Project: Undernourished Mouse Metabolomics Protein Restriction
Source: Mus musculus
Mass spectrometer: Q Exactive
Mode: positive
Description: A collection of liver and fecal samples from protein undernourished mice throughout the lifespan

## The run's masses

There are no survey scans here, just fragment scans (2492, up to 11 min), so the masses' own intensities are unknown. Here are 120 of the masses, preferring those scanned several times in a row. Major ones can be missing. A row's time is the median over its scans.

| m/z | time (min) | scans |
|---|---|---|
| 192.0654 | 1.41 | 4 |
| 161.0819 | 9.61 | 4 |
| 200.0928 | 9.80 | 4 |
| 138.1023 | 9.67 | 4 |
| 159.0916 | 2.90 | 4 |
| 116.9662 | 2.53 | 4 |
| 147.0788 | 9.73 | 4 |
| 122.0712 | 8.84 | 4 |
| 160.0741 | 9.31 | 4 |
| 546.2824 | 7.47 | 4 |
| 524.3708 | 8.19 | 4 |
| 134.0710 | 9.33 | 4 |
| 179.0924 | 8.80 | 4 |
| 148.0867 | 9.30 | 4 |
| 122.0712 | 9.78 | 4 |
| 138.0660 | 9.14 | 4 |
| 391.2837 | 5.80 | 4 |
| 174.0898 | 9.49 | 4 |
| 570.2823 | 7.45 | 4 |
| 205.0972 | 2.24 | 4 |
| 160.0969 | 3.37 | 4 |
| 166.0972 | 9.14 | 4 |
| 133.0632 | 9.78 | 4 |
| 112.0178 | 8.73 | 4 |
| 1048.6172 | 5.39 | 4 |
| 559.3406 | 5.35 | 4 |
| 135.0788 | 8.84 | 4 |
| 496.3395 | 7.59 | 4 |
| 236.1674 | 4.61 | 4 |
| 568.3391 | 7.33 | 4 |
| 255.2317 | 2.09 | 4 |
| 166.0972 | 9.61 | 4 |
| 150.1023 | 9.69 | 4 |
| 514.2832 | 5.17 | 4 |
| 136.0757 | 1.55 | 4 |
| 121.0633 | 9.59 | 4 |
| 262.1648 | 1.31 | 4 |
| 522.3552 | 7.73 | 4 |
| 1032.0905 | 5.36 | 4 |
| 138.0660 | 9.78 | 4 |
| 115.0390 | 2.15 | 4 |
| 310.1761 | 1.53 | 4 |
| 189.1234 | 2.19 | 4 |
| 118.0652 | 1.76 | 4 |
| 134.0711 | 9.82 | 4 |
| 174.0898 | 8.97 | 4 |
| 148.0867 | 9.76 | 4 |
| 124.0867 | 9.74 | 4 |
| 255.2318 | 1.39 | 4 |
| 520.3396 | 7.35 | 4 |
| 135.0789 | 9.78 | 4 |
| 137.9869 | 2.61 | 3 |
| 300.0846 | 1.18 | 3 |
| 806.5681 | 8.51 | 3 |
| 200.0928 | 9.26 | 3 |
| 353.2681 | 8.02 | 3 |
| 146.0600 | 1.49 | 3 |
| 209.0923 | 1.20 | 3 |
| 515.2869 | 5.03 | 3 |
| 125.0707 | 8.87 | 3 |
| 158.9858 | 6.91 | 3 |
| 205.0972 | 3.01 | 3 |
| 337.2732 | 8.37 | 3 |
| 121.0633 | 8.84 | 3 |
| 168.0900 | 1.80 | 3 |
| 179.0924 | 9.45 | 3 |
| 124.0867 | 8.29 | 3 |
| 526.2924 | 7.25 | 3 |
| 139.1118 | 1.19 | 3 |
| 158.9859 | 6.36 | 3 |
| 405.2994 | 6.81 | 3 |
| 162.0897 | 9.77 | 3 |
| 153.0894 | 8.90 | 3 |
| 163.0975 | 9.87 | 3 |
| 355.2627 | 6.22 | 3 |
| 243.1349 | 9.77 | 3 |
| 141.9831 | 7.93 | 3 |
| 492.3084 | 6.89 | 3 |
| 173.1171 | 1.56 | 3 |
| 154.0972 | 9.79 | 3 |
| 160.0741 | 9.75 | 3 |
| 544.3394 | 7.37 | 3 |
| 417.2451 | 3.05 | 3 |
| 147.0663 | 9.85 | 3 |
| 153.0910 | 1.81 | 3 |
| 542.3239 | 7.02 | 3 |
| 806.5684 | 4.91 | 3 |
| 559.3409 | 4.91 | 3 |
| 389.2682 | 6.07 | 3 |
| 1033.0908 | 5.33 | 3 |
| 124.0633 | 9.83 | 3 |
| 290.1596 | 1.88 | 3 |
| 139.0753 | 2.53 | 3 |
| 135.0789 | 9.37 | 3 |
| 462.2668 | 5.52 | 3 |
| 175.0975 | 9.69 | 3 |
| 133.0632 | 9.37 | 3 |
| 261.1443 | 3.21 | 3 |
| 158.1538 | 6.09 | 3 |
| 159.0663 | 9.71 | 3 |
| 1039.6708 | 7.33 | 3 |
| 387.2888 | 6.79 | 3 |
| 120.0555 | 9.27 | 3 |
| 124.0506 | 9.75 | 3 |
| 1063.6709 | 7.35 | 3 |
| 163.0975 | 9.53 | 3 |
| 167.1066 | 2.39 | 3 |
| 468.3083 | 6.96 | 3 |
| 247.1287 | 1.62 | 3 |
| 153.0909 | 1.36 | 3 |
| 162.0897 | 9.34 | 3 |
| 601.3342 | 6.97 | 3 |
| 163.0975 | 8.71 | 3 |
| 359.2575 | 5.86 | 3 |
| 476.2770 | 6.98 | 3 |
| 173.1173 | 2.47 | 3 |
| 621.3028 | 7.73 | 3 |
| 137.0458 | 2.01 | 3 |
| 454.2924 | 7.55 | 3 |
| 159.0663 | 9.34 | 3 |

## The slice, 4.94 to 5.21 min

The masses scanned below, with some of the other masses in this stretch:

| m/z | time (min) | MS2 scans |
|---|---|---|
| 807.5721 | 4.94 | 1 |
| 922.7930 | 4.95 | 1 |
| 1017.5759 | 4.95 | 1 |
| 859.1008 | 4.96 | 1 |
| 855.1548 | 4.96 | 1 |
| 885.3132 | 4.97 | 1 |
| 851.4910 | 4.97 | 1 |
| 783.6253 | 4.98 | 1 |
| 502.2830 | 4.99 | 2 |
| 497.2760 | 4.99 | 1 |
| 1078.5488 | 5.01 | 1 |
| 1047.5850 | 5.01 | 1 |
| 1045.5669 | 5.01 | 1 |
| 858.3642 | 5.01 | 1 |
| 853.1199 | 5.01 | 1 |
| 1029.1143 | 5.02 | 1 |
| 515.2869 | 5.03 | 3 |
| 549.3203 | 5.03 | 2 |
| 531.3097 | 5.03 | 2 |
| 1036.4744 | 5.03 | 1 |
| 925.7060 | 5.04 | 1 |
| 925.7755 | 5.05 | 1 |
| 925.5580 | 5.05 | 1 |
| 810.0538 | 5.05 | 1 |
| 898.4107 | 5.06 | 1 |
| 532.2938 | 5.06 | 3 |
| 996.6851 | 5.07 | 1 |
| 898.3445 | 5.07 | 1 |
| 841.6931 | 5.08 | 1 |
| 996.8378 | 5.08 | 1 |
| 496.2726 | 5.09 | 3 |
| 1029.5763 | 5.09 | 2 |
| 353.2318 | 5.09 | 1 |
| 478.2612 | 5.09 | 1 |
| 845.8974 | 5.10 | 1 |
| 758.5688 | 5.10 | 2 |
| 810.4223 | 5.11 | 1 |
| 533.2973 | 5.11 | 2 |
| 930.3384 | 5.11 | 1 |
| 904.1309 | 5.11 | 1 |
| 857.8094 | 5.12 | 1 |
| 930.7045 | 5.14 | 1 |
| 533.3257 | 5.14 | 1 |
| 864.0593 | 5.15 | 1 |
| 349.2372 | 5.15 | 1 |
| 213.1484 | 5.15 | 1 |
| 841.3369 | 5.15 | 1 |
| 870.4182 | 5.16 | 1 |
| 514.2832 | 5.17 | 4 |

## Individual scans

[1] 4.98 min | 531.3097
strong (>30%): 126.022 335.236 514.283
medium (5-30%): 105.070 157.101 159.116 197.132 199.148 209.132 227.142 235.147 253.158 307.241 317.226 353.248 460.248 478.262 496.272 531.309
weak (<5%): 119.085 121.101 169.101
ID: Level 3: related to the [M+NH4]+ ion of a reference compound, CC(CCC(=O)O)C1CCC2C3C(O)CC4CC(NCCS(=O)(=O)O)CCC4(C)C3CC(O)C12C, with -H2 (-2.0157 Da). 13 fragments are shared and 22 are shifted. Likely C26H43NO7S, observed as [M+NH4]+. Suggests two fewer hydrogens (one more ring or double bond). The formula is firmer than the structure.
Annotated peaks: m/z 105.070 C8H9+ | m/z 119.085 C9H11+ | m/z 121.101 C9H13+ | m/z 126.022 C2H8NO3S+ | m/z 157.101 C12H13+ | m/z 159.116 C12H15+ | m/z 169.101 C13H13+ | m/z 197.132 C15H17+ | m/z 199.148 C15H19+ | m/z 227.142 C16H19O+ | m/z 353.248 C24H33O2+ | m/z 478.262 C26H40NO5S+ | m/z 496.272 C26H42NO6S+ | m/z 514.283 C26H44NO7S+ | m/z 531.309 C26H47N2O7S+ (precursor)

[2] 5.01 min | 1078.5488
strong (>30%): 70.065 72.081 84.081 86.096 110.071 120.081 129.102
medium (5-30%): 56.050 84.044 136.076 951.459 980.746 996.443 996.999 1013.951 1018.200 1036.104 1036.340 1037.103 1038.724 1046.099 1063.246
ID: Ion formula probably C59H72N11O9+.
Annotated peaks: m/z 56.050 C3H6N+ | m/z 70.065 C4H8N+ | m/z 72.081 C4H10N+ | m/z 84.044 C4H6NO+ | m/z 84.081 C5H10N+ | m/z 86.096 C5H12N+ | m/z 110.071 C5H8N3+ | m/z 120.081 C8H10N+ | m/z 129.102 C6H13N2O+ | m/z 136.076 C8H10NO+ | m/z 951.459 C55H63N6O9+

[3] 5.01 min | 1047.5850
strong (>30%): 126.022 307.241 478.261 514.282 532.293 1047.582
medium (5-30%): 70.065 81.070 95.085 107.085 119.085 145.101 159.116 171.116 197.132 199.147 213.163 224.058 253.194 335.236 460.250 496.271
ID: Small ions: 171.116 C13H15+, 159.116 C12H15+, 145.101 C11H13+, 119.085 C9H11+, 107.085 C8H11+, 95.085 C7H11+, 81.070 C6H9+, 70.065 C4H8N+. Often a marker: 70.065 (proline immonium); isomers are possible. No formula scored well. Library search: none.

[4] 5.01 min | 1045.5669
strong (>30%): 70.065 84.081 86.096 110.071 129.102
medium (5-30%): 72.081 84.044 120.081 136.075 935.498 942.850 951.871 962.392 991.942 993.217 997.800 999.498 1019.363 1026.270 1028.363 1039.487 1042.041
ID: Ion formula probably C52H89N2O15S2+. Another ion of the same compound would help confirm this.
Annotated peaks: m/z 70.065 C4H8N+ | m/z 72.081 C4H10N+ | m/z 84.044 C4H6NO+ | m/z 84.081 C5H10N+ | m/z 86.096 C5H12N+ | m/z 120.081 C8H10N+ | m/z 129.102 C6H13N2O+ | m/z 136.075 C8H10NO+ | m/z 935.498 C50H79O12S2+ | m/z 999.498 C50H81NO15S2+•

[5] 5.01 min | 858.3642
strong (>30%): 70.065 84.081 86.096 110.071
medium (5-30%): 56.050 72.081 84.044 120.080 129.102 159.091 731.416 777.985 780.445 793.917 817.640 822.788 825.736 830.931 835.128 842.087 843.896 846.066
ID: Small ions: 159.091 C10H11N2+, 129.102 C6H13N2O+, 120.080 C8H10N+, 110.071 C5H8N3+, 86.096 C5H12N+, 84.081 C5H10N+, 84.044 C4H6NO+, 72.081 C4H10N+, 70.065 C4H8N+, 56.050 C3H6N+. Often a marker: 120.080 (phenylalanine immonium), 110.071 (histidine immonium), 86.096 (leucine or isoleucine immonium); isomers are possible. No formula scored well. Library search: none.

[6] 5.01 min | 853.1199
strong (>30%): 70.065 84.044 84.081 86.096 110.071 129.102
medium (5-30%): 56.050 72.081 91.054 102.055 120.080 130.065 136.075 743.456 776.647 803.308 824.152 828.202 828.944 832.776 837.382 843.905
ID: Small ions: 136.075 C8H10NO+, 130.065 C9H8N+, 129.102 C6H13N2O+, 120.080 C8H10N+, 110.071 C5H8N3+, 102.055 C4H8NO2+, 91.054 C7H7+, 86.096 C5H12N+, 84.081 C5H10N+, 84.044 C4H6NO+, 72.081 C4H10N+, 70.065 C4H8N+, 56.050 C3H6N+. Often a marker: 136.075 (tyrosine immonium), 120.080 (phenylalanine immonium), 110.071 (histidine immonium); isomers are possible. No formula scored well. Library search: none.

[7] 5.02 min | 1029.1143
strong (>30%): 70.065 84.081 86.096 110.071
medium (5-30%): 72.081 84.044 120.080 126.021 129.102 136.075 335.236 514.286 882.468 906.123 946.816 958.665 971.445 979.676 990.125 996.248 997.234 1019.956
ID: Small ions: 136.075 C8H10NO+, 129.102 C6H13N2O+, 120.080 C8H10N+, 110.071 C5H8N3+, 86.096 C5H12N+, 84.081 C5H10N+, 84.044 C4H6NO+, 72.081 C4H10N+, 70.065 C4H8N+. Often a marker: 136.075 (tyrosine immonium), 120.080 (phenylalanine immonium), 110.071 (histidine immonium); isomers are possible. No formula scored well. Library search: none.

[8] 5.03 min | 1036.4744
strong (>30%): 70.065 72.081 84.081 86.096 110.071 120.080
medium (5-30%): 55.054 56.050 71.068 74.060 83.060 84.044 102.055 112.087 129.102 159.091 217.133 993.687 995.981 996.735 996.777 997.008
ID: Tentatively Octreotide, CC(O)C(CO)NC(=O)C1CSSCC(NC(=O)C(N)Cc2ccccc2)C(=O)NC(Cc2ccccc2)C(=O)NC(Cc2c[nH]c3ccccc23)C(=O)NC(CCCCN)C(=O)NC(C(C)O)C(=O)N1 or a related isomer (C49H66N10O10S2, [M+NH4]+).
Annotated peaks: m/z 55.054 C4H7+ | m/z 56.050 C3H6N+ | m/z 70.065 C4H8N+ | m/z 72.081 C4H10N+ | m/z 74.060 C3H8NO+ | m/z 83.060 C4H7N2+ | m/z 84.044 C4H6NO+ | m/z 84.081 C5H10N+ | m/z 86.096 C5H12N+ | m/z 102.055 C4H8NO2+ | m/z 110.071 C5H8N3+ | m/z 112.087 C5H10N3+ | m/z 120.080 C8H10N+ | m/z 129.102 C6H13N2O+ | m/z 159.091 C10H11N2+ | m/z 217.133 C13H17N2O+

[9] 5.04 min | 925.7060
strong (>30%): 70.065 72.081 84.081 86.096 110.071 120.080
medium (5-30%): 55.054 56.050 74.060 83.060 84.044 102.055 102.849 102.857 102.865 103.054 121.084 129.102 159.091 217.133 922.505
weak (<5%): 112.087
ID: Small ions: 159.091 C10H11N2+, 129.102 C6H13N2O+, 120.080 C8H10N+, 110.071 C5H8N3+, 103.054 C8H7+, 102.055 C4H8NO2+, 86.096 C5H12N+, 84.081 C5H10N+, 84.044 C4H6NO+, 83.060 C4H7N2+, 74.060 C3H8NO+, 72.081 C4H10N+, 70.065 C4H8N+, 56.050 C3H6N+, 55.054 C4H7+. Often a marker: 120.080 (phenylalanine immonium), 110.071 (histidine immonium), 86.096 (leucine or isoleucine immonium); isomers are possible. No formula scored well. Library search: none.

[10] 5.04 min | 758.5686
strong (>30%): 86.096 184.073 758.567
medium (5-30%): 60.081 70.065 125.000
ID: phosphatidylcholine; PC 34:2; C42H80NO8P; [M+H]+.
Annotated peaks: m/z 60.081 C3H10N+ | m/z 70.065 C4H8N+ | m/z 86.096 C5H12N+ | m/z 125.000 C2H6O4P+ | m/z 184.073 C5H15NO4P+ | m/z 758.567 C42H81NO8P+ (precursor)

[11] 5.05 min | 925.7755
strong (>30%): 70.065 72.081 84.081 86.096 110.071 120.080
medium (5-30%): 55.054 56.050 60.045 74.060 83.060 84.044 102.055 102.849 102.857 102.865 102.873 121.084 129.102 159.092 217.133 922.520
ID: Small ions: 159.092 C10H11N2+, 129.102 C6H13N2O+, 120.080 C8H10N+, 110.071 C5H8N3+, 102.055 C4H8NO2+, 86.096 C5H12N+, 84.081 C5H10N+, 84.044 C4H6NO+, 83.060 C4H7N2+, 74.060 C3H8NO+, 72.081 C4H10N+, 70.065 C4H8N+, 60.045 C2H6NO+, 56.050 C3H6N+, 55.054 C4H7+. Often a marker: 120.080 (phenylalanine immonium), 110.071 (histidine immonium), 86.096 (leucine or isoleucine immonium); isomers are possible. No formula scored well. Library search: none.

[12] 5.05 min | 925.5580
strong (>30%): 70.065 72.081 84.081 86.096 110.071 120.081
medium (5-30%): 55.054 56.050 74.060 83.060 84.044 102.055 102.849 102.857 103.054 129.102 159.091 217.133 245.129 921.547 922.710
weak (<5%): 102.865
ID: Small ions: 159.091 C10H11N2+, 129.102 C6H13N2O+, 120.081 C8H10N+, 110.071 C5H8N3+, 103.054 C8H7+, 102.055 C4H8NO2+, 86.096 C5H12N+, 84.081 C5H10N+, 84.044 C4H6NO+, 83.060 C4H7N2+, 74.060 C3H8NO+, 72.081 C4H10N+, 70.065 C4H8N+, 56.050 C3H6N+, 55.054 C4H7+. Often a marker: 120.081 (phenylalanine immonium), 110.071 (histidine immonium), 86.096 (leucine or isoleucine immonium); isomers are possible. No formula scored well. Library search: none.

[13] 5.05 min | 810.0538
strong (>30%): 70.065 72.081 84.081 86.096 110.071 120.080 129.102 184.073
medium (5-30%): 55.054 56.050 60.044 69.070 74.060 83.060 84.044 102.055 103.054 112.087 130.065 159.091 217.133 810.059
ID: Small ions: 159.091 C10H11N2+, 130.065 C9H8N+, 129.102 C6H13N2O+, 120.080 C8H10N+, 112.087 C5H10N3+, 110.071 C5H8N3+, 103.054 C8H7+, 102.055 C4H8NO2+, 86.096 C5H12N+, 84.081 C5H10N+, 84.044 C4H6NO+, 83.060 C4H7N2+, 74.060 C3H8NO+, 72.081 C4H10N+, 70.065 C4H8N+, 69.070 C5H9+, 60.044 C2H6NO+, 56.050 C3H6N+, 55.054 C4H7+. Often a marker: 120.080 (phenylalanine immonium), 110.071 (histidine immonium), 84.081 (lysine or pipecolate immonium); isomers are possible. No formula scored well. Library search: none.

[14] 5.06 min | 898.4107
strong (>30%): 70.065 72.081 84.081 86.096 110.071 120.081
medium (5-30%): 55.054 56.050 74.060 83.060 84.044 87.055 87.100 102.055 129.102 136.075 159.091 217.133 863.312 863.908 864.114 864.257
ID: Small ions: 159.091 C10H11N2+, 136.075 C8H10NO+, 129.102 C6H13N2O+, 120.081 C8H10N+, 110.071 C5H8N3+, 102.055 C4H8NO2+, 87.055 C3H7N2O+, 86.096 C5H12N+, 84.081 C5H10N+, 84.044 C4H6NO+, 83.060 C4H7N2+, 74.060 C3H8NO+, 72.081 C4H10N+, 70.065 C4H8N+, 56.050 C3H6N+, 55.054 C4H7+. Often a marker: 120.081 (phenylalanine immonium), 110.071 (histidine immonium), 86.096 (leucine or isoleucine immonium); isomers are possible. No formula scored well. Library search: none.

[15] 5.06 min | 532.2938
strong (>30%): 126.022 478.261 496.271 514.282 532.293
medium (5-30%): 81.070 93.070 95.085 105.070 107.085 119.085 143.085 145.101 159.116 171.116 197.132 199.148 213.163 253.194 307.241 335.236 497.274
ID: The ion is C26H46NO8S+.
Annotated peaks: m/z 81.070 C6H9+ | m/z 93.070 C7H9+ | m/z 95.085 C7H11+ | m/z 105.070 C8H9+ | m/z 107.085 C8H11+ | m/z 119.085 C9H11+ | m/z 126.022 C2H8NO3S+ | m/z 143.085 C11H11+ | m/z 145.101 C11H13+ | m/z 159.116 C12H15+ | m/z 171.116 C13H15+ | m/z 197.132 C15H17+ | m/z 199.148 C15H19+ | m/z 213.163 C16H21+ | m/z 253.194 C19H25+ | m/z 307.241 C23H31+ | m/z 335.236 C24H31O+ | m/z 478.261 C26H40NO5S+ | m/z 496.271 C26H42NO6S+ | m/z 514.282 C26H44NO7S+ | m/z 532.293 C26H46NO8S+ (precursor)

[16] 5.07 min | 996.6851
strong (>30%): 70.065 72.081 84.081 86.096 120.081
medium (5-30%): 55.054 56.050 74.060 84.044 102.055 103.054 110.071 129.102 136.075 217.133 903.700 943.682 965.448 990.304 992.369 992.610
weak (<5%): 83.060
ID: Small ions: 136.075 C8H10NO+, 129.102 C6H13N2O+, 120.081 C8H10N+, 110.071 C5H8N3+, 103.054 C8H7+, 102.055 C4H8NO2+, 86.096 C5H12N+, 84.081 C5H10N+, 84.044 C4H6NO+, 74.060 C3H8NO+, 72.081 C4H10N+, 70.065 C4H8N+, 56.050 C3H6N+, 55.054 C4H7+. Often a marker: 120.081 (phenylalanine immonium), 110.071 (histidine immonium), 86.096 (leucine or isoleucine immonium); isomers are possible. No formula scored well. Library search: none.

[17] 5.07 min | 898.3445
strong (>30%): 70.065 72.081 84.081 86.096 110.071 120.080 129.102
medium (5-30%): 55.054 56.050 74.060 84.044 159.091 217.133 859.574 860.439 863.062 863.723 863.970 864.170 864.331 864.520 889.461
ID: Small ions: 159.091 C10H11N2+, 129.102 C6H13N2O+, 120.080 C8H10N+, 110.071 C5H8N3+, 86.096 C5H12N+, 84.081 C5H10N+, 84.044 C4H6NO+, 74.060 C3H8NO+, 72.081 C4H10N+, 70.065 C4H8N+, 56.050 C3H6N+, 55.054 C4H7+. Often a marker: 120.080 (phenylalanine immonium), 110.071 (histidine immonium), 86.096 (leucine or isoleucine immonium); isomers are possible. No formula scored well. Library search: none.

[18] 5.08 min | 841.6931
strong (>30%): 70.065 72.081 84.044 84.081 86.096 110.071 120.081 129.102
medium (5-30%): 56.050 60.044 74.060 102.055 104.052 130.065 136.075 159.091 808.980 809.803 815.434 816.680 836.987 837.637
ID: Small ions: 159.091 C10H11N2+, 136.075 C8H10NO+, 130.065 C9H8N+, 129.102 C6H13N2O+, 120.081 C8H10N+, 110.071 C5H8N3+, 102.055 C4H8NO2+, 86.096 C5H12N+, 84.081 C5H10N+, 84.044 C4H6NO+, 74.060 C3H8NO+, 72.081 C4H10N+, 70.065 C4H8N+, 60.044 C2H6NO+, 56.050 C3H6N+. Often a marker: 120.081 (phenylalanine immonium), 110.071 (histidine immonium), 86.096 (leucine or isoleucine immonium); isomers are possible. No formula scored well. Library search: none.

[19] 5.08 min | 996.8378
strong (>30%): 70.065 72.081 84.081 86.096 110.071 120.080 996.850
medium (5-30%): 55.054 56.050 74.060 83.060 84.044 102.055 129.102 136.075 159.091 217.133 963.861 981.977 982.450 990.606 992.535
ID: Small ions: 159.091 C10H11N2+, 136.075 C8H10NO+, 129.102 C6H13N2O+, 120.080 C8H10N+, 110.071 C5H8N3+, 102.055 C4H8NO2+, 86.096 C5H12N+, 84.081 C5H10N+, 84.044 C4H6NO+, 83.060 C4H7N2+, 74.060 C3H8NO+, 72.081 C4H10N+, 70.065 C4H8N+, 56.050 C3H6N+, 55.054 C4H7+. Often a marker: 120.080 (phenylalanine immonium), 110.071 (histidine immonium), 86.096 (leucine or isoleucine immonium); isomers are possible. No formula scored well. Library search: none.

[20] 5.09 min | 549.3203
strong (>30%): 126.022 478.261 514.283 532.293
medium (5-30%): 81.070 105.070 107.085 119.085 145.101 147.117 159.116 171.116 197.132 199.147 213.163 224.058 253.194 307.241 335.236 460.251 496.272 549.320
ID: Tentatively CC(CC(O)C(=O)NCCS(=O)(=O)O)C1CCC2C3C(O)CC4CC(O)CCC4(C)C3CC(O)C12C or a related isomer (C26H45NO8S, [M+NH4]+).
Annotated peaks: m/z 81.070 C6H9+ | m/z 105.070 C8H9+ | m/z 107.085 C8H11+ | m/z 119.085 C9H11+ | m/z 126.022 C2H8NO3S+ | m/z 145.101 C11H13+ | m/z 147.117 C11H15+ | m/z 159.116 C12H15+ | m/z 171.116 C13H15+ | m/z 197.132 C15H17+ | m/z 199.147 C15H19+ | m/z 213.163 C16H21+ | m/z 224.058 C7H14NO5S+ | m/z 253.194 C19H25+ | m/z 460.251 C26H38NO4S+ | m/z 478.261 C26H40NO5S+ | m/z 496.272 C26H42NO6S+ | m/z 514.283 C26H44NO7S+ | m/z 532.293 C26H46NO8S+ | m/z 549.320 C26H49N2O8S+ (precursor)
Ranked candidates for C26H45NO8S [M+NH4]+: CC(CC(O)C(=O)NCCS(=O)(=O)O)C1CCC2C3C(O)CC4CC(O)CCC4(C)C3CC(O)C12C 0.25 | CC(CC(O)C(=O)NCCS(=O)(=O)O)C1CC(O)C2C3C(O)CC4CC(O)CCC4(C)C3CCC12C 0.07 | not listed 0.68

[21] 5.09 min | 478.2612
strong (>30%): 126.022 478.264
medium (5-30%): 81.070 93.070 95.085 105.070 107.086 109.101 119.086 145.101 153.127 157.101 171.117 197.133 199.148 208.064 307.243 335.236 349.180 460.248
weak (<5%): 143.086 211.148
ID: Appears at about the same time as scan 1, and the two masses fit one molecule, C26H43NO7S, as [M+NH4]+ there and [M+H-2H2O]+ here. From this scan alone: Small ions: 157.101 C12H13+, 153.127 C10H17O+, 119.086 C9H11+, 109.101 C8H13+, 107.086 C8H11+, 105.070 C8H9+, 95.085 C7H11+, 93.070 C7H9+, 81.070 C6H9+. No formula scored well. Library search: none.

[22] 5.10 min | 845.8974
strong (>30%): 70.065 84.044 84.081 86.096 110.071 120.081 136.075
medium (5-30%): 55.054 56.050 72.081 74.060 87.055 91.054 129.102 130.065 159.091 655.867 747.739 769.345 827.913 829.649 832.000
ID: Small ions: 159.091 C10H11N2+, 136.075 C8H10NO+, 130.065 C9H8N+, 129.102 C6H13N2O+, 120.081 C8H10N+, 110.071 C5H8N3+, 91.054 C7H7+, 87.055 C3H7N2O+, 86.096 C5H12N+, 84.081 C5H10N+, 84.044 C4H6NO+, 74.060 C3H8NO+, 72.081 C4H10N+, 70.065 C4H8N+, 56.050 C3H6N+, 55.054 C4H7+. Often a marker: 136.075 (tyrosine immonium), 120.081 (phenylalanine immonium), 110.071 (histidine immonium); isomers are possible. No formula scored well. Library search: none.

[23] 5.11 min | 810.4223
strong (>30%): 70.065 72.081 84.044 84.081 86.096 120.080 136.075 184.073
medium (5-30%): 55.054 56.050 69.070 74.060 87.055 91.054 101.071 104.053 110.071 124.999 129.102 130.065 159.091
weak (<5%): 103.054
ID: Small ions: 159.091 C10H11N2+, 136.075 C8H10NO+, 130.065 C9H8N+, 129.102 C6H13N2O+, 120.080 C8H10N+, 110.071 C5H8N3+, 101.071 C4H9N2O+, 91.054 C7H7+, 87.055 C3H7N2O+, 86.096 C5H12N+, 84.081 C5H10N+, 84.044 C4H6NO+, 74.060 C3H8NO+, 72.081 C4H10N+, 70.065 C4H8N+, 69.070 C5H9+, 56.050 C3H6N+, 55.054 C4H7+. Often a marker: 136.075 (tyrosine immonium), 120.080 (phenylalanine immonium), 110.071 (histidine immonium); isomers are possible. No formula scored well. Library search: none.

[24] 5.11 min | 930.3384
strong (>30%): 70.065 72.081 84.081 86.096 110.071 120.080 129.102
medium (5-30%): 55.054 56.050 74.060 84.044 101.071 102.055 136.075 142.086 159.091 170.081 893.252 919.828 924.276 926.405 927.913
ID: Small ions: 170.081 C8H12NO3+, 159.091 C10H11N2+, 142.086 C7H12NO2+, 136.075 C8H10NO+, 129.102 C6H13N2O+, 120.080 C8H10N+, 110.071 C5H8N3+, 102.055 C4H8NO2+, 101.071 C4H9N2O+, 86.096 C5H12N+, 84.081 C5H10N+, 84.044 C4H6NO+, 74.060 C3H8NO+, 72.081 C4H10N+, 70.065 C4H8N+, 56.050 C3H6N+, 55.054 C4H7+. Often a marker: 120.080 (phenylalanine immonium), 110.071 (histidine immonium), 86.096 (leucine or isoleucine immonium); isomers are possible. No formula scored well. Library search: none.

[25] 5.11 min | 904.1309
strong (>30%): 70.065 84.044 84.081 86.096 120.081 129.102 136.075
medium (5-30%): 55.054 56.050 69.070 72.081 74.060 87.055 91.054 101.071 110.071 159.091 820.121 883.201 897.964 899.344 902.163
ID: Small ions: 159.091 C10H11N2+, 136.075 C8H10NO+, 129.102 C6H13N2O+, 120.081 C8H10N+, 110.071 C5H8N3+, 101.071 C4H9N2O+, 91.054 C7H7+, 87.055 C3H7N2O+, 86.096 C5H12N+, 84.081 C5H10N+, 84.044 C4H6NO+, 74.060 C3H8NO+, 72.081 C4H10N+, 70.065 C4H8N+, 69.070 C5H9+, 56.050 C3H6N+, 55.054 C4H7+. Often a marker: 136.075 (tyrosine immonium), 120.081 (phenylalanine immonium), 110.071 (histidine immonium); isomers are possible. No formula scored well. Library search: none.

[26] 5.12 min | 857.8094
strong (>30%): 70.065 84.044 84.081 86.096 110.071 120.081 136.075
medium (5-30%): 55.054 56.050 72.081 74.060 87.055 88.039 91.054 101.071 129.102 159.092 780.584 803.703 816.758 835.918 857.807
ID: Small ions: 136.075 C8H10NO+, 129.102 C6H13N2O+, 120.081 C8H10N+, 110.071 C5H8N3+, 101.071 C4H9N2O+, 91.054 C7H7+, 88.039 C3H6NO2+, 87.055 C3H7N2O+, 86.096 C5H12N+, 84.081 C5H10N+, 84.044 C4H6NO+, 74.060 C3H8NO+, 72.081 C4H10N+, 70.065 C4H8N+, 56.050 C3H6N+, 55.054 C4H7+. Often a marker: 136.075 (tyrosine immonium), 120.081 (phenylalanine immonium), 110.071 (histidine immonium); isomers are possible. No formula scored well. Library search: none.

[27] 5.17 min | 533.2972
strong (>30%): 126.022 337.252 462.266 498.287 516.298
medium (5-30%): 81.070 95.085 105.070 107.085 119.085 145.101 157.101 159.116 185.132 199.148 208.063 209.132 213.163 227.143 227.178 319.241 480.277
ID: Ion C26H46NO8S+, likely [M+H]+ of C26H45NO8S; structure open. What was isolated is the M+1 isotope of that ion.

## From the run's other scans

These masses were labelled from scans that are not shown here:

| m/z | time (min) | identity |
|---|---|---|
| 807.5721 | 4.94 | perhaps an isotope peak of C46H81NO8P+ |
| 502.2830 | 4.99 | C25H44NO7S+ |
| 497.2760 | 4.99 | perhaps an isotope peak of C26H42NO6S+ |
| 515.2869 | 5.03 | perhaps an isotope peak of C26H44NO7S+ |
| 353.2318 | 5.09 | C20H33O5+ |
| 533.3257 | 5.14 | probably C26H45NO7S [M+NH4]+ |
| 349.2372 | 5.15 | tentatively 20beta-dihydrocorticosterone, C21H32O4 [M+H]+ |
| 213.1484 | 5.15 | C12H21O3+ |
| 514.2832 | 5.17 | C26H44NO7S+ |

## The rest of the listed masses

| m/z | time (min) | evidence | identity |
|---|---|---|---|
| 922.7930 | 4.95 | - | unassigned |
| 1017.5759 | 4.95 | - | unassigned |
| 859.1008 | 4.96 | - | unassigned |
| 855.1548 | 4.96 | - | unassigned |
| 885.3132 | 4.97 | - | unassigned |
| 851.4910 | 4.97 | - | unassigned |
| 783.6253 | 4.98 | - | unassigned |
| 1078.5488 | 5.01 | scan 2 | tentatively C59H72N11O9+ |
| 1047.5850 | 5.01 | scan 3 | unassigned |
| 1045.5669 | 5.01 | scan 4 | tentatively C52H89N2O15S2+ |
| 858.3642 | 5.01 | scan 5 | unassigned |
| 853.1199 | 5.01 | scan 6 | unassigned |
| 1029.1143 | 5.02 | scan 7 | unassigned |
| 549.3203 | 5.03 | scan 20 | tentatively CC(CC(O)C(=O)NCCS(=O)(=O)O)C1CCC2C3C(O)CC4CC(O)CCC4(C)C3CC(O)C12C or an isomer, C26H45NO8S [M+NH4]+ |
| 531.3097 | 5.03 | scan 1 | probably C26H43NO7S [M+NH4]+ |
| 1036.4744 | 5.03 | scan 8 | tentatively Octreotide or an isomer, C49H66N10O10S2 [M+NH4]+ |
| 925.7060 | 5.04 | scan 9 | unassigned |
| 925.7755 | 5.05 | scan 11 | unassigned |
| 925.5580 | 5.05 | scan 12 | unassigned |
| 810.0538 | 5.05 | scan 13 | unassigned |
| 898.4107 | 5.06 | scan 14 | unassigned |
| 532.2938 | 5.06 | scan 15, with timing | probably [M+H]+ of the molecule that gives 549.3203 (C26H45NO8S) |
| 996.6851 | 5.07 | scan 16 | unassigned |
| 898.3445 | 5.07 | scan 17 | unassigned |
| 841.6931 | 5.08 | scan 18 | unassigned |
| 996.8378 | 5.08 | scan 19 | unassigned |
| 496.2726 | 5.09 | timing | probably [M+H-2H2O]+ of the molecule that gives 549.3203 (C26H45NO8S) |
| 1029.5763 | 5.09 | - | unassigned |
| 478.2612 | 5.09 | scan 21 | unassigned |
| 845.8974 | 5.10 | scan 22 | unassigned |
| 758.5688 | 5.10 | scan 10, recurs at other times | PC 34:2, C42H80NO8P [M+H]+ (perhaps background, or a peak's tail) |
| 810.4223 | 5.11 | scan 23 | unassigned |
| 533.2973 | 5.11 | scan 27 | perhaps an isotope peak of C26H46NO8S+ |
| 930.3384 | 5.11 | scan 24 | unassigned |
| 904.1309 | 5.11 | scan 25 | unassigned |
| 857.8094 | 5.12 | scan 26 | unassigned |
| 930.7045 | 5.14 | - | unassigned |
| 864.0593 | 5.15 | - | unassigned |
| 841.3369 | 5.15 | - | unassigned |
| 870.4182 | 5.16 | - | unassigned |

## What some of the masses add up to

- At 5.03 min, 3 masses probably come from one molecule, tentatively CC(CC(O)C(=O)NCCS(=O)(=O)O)C1CCC2C3C(O)CC4CC(O)CCC4(C)C3CC(O)C12C or an isomer (C26H45NO8S): 549.3203 [M+NH4]+, 532.2938 [M+H]+ and 496.2726 [M+H-2H2O]+.